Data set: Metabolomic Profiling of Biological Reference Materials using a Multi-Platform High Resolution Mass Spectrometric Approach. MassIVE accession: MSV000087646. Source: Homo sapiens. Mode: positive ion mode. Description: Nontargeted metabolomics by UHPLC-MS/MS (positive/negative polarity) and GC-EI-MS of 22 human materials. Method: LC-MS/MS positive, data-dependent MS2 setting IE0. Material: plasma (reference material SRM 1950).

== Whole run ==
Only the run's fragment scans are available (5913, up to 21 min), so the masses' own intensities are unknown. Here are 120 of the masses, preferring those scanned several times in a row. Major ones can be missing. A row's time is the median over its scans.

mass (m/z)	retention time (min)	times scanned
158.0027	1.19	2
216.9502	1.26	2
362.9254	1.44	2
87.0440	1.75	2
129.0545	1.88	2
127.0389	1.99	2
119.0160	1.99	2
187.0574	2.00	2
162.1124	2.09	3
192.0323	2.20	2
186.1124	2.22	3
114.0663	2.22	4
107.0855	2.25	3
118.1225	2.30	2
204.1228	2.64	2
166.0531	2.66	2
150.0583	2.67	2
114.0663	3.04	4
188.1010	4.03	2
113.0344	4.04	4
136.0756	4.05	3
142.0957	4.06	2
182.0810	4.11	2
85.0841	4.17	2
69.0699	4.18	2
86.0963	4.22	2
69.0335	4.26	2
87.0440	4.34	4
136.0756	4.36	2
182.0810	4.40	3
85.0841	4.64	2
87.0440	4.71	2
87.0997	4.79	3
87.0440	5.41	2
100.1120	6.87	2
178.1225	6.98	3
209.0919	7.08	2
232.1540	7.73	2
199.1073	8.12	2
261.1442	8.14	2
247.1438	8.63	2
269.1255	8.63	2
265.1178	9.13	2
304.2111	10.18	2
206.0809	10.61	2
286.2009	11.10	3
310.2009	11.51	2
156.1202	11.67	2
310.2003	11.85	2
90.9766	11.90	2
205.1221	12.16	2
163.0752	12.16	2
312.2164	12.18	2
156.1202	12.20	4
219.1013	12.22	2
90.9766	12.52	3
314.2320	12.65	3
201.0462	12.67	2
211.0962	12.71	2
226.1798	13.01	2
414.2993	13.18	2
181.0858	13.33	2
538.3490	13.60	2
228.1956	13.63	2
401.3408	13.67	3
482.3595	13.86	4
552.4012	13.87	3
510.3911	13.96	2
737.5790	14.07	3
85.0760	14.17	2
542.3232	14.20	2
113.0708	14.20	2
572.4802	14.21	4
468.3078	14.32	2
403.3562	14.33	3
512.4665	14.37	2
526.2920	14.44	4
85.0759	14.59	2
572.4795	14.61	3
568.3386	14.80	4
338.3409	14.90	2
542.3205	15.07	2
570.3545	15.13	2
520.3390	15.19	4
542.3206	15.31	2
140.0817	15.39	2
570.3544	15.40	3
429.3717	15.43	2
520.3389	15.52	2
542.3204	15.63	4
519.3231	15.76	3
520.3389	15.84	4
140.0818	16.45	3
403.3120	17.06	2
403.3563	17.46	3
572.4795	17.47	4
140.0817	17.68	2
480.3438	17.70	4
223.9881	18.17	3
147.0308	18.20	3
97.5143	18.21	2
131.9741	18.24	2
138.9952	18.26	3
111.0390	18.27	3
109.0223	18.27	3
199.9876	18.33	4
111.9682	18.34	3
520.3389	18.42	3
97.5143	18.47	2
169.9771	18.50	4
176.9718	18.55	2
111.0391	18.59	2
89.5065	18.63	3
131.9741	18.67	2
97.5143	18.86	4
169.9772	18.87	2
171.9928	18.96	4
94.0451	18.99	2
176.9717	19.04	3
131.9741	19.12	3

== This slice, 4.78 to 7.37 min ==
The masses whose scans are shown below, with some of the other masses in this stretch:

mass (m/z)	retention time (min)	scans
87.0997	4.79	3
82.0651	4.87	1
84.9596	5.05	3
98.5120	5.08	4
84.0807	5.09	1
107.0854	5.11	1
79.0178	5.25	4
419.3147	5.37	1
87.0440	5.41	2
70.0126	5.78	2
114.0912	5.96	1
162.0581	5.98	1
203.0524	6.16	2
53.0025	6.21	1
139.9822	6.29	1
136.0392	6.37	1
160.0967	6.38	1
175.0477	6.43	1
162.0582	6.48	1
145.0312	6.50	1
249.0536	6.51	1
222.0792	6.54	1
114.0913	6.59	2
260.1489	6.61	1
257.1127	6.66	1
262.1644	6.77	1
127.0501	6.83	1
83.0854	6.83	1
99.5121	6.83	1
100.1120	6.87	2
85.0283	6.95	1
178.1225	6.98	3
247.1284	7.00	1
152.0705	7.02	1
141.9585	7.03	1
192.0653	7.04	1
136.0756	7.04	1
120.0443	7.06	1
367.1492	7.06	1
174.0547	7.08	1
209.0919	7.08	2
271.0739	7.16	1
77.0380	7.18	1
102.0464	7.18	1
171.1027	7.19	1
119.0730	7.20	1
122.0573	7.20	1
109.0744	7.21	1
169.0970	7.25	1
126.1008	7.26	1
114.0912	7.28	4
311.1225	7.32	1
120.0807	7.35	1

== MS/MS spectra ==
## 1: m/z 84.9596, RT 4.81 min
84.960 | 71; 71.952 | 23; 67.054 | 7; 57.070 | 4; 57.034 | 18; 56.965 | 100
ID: Reads as inorganic or metal-containing ion.

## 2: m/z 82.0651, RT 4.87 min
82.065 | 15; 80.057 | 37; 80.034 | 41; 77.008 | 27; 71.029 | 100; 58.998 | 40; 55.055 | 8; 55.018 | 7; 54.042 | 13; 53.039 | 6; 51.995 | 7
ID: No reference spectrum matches. Formula: undetermined. By mass alone: 55.055 C4H7+.

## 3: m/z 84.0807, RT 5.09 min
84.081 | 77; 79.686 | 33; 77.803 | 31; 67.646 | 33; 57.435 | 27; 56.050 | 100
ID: Composition C5H10N+; not identified further. A better scan would help confirm this.

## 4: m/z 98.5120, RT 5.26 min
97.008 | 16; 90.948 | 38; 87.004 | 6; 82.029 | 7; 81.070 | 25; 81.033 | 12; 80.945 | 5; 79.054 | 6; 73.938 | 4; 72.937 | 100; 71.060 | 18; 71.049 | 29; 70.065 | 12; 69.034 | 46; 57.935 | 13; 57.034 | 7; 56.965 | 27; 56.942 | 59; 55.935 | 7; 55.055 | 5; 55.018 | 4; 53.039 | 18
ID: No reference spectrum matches. Formula: undetermined.

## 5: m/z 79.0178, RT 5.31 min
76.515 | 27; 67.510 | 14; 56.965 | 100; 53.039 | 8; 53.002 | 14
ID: Composition C5H3O+; not identified further. May be an in-source fragment. Much of the strong signal is not assigned to this ion.

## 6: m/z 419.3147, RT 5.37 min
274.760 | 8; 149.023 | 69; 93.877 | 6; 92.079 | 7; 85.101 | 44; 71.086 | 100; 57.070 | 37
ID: C26H43O4+; most likely C26H42O4 as [M+H]+. No structure assigned. Likely class: Benzene and substituted derivatives.
Peak formulas, by exact mass: 149.023: C8H5O3+ | 85.101: C6H13+ | 71.086: C5H11+ | 57.070: C4H9+

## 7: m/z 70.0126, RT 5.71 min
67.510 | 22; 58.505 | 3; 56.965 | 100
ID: Reads as inorganic or metal-containing ion.

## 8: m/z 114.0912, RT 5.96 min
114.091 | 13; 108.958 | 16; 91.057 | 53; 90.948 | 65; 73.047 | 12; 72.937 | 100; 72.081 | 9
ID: Composition C6H12NO+; not identified further. Another ion of the same compound would help confirm this. Much of the strong signal is not assigned to this ion.

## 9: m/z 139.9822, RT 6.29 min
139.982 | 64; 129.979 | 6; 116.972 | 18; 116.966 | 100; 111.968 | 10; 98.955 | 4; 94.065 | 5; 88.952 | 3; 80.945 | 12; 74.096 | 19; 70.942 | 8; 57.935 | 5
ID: Reads as inorganic or metal-containing ion.

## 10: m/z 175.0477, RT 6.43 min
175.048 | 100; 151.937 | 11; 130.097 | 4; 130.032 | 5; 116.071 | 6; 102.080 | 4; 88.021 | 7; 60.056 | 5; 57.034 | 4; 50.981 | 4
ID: Composition C7H8N2NaO2+; not identified further. Another ion of the same compound would help confirm this.

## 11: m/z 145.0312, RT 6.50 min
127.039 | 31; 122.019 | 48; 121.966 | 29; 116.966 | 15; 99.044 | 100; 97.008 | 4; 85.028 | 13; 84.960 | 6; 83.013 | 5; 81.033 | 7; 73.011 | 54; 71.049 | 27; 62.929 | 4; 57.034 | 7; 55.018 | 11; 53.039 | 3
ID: Tentative composition C6H9O2S+.
Peak formulas, by exact mass: 99.044: C5H7O2+ (loss of CH2S) | 85.028: C4H5O2+ (loss of C2H4S) | 83.013: C4H3O2+ (loss of C2H6S) | 81.033: C5H5O+ (loss of CH4OS) | 73.011: C3H5S+ (loss of C3H4O2) | 71.049: C4H7O+ (loss of C2H2OS) | 57.034: C3H5O+ (loss of C3H4OS) | 55.018: C3H3O+ (loss of C3H6OS)

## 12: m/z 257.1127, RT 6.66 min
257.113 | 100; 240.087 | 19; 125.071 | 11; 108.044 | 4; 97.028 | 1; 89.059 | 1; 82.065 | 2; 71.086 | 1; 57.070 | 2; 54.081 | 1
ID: [M+H]+ of C11H16N2O5; best candidate, uncertain: 1-(beta-Ribofuranosyl)-1,4-dihydronicotinamide, NC(=O)C1=CN(C2OC(CO)C(O)C2O)C=CC1.
Structure candidates for C11H16N2O5 [M+H]+, most likely first: 1-(beta-Ribofuranosyl)-1,4-dihydronicotinamide, NC(=O)C1=CN(C2OC(CO)C(O)C2O)C=CC1, p=57% | NC(=O)C1=CN(C2(O)COC(CO)C2O)C=CC1, p=3% | something else, p=40%
Peak formulas, by exact mass: 257.113: precursor | 240.087: C11H14NO5+ (loss of NH3) | 125.071: C6H9N2O+ | 108.044: C6H6NO+ | 97.028: C5H5O2+ | 89.059: C4H9O2+ | 82.065: C5H8N+ | 71.086: C5H11+ | 57.070: C4H9+

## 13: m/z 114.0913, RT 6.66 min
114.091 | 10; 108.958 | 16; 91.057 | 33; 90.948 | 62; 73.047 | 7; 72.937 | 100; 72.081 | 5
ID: Composition C6H12NO+; not identified further. Another ion of the same compound would help confirm this. Much of the strong signal is not assigned to this ion.

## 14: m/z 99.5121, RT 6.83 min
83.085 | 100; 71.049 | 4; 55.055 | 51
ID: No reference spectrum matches. Formula: undetermined.

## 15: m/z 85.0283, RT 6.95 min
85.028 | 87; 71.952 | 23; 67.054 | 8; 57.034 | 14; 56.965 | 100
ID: C4H5O2+; most likely C4H4O2 as [M+H]+. No structure assigned.

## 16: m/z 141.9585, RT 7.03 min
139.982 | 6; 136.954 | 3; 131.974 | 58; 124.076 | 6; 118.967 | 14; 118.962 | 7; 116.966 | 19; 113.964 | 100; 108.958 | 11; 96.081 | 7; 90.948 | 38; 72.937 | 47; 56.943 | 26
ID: Reads as inorganic or metal-containing ion.

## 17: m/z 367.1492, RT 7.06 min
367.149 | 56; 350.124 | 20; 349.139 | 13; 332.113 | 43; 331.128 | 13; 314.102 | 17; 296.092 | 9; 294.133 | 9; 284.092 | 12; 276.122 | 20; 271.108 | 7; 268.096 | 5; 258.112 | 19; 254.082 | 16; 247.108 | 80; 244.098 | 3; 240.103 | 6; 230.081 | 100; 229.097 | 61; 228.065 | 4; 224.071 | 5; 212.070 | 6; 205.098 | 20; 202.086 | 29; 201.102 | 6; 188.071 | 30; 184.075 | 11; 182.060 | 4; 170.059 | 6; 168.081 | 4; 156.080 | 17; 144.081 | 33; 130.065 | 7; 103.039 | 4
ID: Likely 1-beta-D-Glucopyranosyl-L-tryptophan, NC(Cc1cn(C2OC(CO)C(O)C(O)C2O)c2ccccc12)C(=O)O or a close isomer (C17H22N2O7, [M+H]+).
Peak formulas, by exact mass: 367.149: precursor | 350.124: C17H20NO7+ (loss of NH3) | 349.139: C17H21N2O6+ (loss of H2O) | 332.113: C17H18NO6+ (loss of H2O + NH3) | 331.128: C17H19N2O5+ (loss of 2 H2O) | 314.102: C17H16NO5+ (loss of 2 H2O + NH3) | 296.092: C17H14NO4+ | 294.133: C15H20NO5+ (loss of C2H3NO2) | 284.092: C16H14NO4+ | 276.122: C15H18NO4+ (loss of C2H5NO3) | 271.108: C15H15N2O3+ | 268.096: C16H14NO3+ | 258.112: C15H16NO3+ | 254.082: C15H12NO3+ | 247.108: C13H15N2O3+ | 230.081: C13H12NO3+ | 229.097: C13H13N2O2+ | 224.071: C14H10NO2+ | 205.098: C11H13N2O2+ | 202.086: C12H12NO2+ | 201.102: C12H13N2O+ | 188.071: C11H10NO2+ | 184.075: C12H10NO+ | 170.059: C11H8NO+ | 168.081: C12H10N+ | 156.080: C11H10N+ | 144.081: C10H10N+ | 130.065: C9H8N+ | 103.039: C4H7O3+

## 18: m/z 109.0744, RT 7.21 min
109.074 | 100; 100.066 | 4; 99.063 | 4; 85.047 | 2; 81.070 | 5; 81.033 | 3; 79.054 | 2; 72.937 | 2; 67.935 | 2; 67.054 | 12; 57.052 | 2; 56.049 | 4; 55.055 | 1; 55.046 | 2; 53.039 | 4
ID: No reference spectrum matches. Formula: undetermined. By mass alone: 81.070 C6H9+, 79.054 C6H7+, 67.054 C5H7+, 55.055 C4H7+, 53.039 C4H5+.

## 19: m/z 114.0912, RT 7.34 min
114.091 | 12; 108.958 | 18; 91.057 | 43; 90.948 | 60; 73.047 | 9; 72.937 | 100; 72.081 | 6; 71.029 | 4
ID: Composition C6H12NO+; not identified further. Another ion of the same compound would help confirm this. Much of the strong signal is not assigned to this ion.

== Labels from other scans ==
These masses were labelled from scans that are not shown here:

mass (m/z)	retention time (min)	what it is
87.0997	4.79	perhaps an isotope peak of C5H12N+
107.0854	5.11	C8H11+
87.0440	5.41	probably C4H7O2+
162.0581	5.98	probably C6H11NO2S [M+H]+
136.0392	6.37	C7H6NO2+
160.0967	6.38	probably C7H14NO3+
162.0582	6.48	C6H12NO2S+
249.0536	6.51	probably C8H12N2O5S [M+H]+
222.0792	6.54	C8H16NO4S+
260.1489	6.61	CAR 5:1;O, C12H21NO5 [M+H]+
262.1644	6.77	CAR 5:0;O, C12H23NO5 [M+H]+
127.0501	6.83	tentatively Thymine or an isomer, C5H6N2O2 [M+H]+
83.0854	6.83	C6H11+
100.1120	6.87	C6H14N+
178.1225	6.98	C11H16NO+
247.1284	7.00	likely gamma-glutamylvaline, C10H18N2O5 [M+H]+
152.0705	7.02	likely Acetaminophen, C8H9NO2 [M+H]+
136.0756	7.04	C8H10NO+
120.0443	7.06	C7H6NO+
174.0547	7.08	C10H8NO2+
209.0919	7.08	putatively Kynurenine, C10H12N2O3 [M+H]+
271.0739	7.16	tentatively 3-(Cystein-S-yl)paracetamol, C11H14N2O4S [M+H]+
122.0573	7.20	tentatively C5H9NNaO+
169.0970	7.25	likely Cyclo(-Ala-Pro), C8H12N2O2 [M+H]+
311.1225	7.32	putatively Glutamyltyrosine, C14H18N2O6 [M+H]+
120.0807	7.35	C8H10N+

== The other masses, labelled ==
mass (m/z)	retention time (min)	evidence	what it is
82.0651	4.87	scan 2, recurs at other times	not assigned (perhaps background, or a peak's tail)
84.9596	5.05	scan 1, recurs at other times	probably an inorganic or metal-containing ion (perhaps background, or a peak's tail)
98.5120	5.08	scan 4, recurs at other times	not assigned (perhaps background, or a peak's tail)
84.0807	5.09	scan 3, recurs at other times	probably C5H10N+ (perhaps background, or a peak's tail)
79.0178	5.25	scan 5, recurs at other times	probably C5H3O+ (the spectrum may be mixed) (perhaps background, or a peak's tail)
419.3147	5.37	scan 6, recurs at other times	probably C26H42O4 [M+H]+ (perhaps background, or a peak's tail)
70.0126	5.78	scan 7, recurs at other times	probably an inorganic or metal-containing ion (perhaps background, or a peak's tail)
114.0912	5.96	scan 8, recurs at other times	probably C6H12NO+ (the spectrum may be mixed) (perhaps background, or a peak's tail)
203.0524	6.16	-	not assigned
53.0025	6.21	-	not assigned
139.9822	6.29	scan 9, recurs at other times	probably an inorganic or metal-containing ion (perhaps background, or a peak's tail)
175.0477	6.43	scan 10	probably C7H8N2NaO2+
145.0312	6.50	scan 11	tentatively C6H9O2S+
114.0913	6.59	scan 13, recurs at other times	probably C6H12NO+ (the spectrum may be mixed) (perhaps background, or a peak's tail)
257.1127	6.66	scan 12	tentatively 1-(beta-Ribofuranosyl)-1,4-dihydronicotinamide, C11H16N2O5 [M+H]+
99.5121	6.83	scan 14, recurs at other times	not assigned (perhaps background, or a peak's tail)
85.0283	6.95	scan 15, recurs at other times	probably C4H4O2 [M+H]+ (perhaps background, or a peak's tail)
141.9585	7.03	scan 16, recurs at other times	probably an inorganic or metal-containing ion (perhaps background, or a peak's tail)
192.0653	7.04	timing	probably [M+H-NH3]+ of the molecule that gives 209.0919 (putatively Kynurenine)
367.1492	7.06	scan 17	likely 1-beta-D-Glucopyranosyl-L-tryptophan or an isomer, C17H22N2O7 [M+H]+
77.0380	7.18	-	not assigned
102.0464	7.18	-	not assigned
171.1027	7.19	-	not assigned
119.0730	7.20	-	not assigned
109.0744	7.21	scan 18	not assigned
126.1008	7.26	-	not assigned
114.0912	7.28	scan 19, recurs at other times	probably C6H12NO+ (the spectrum may be mixed) (perhaps background, or a peak's tail)

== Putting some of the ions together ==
- At 7.08 min, 2 masses probably come from one molecule, putatively Kynurenine (C10H12N2O3): 209.0919 [M+H]+ and 192.0653 [M+H-NH3]+.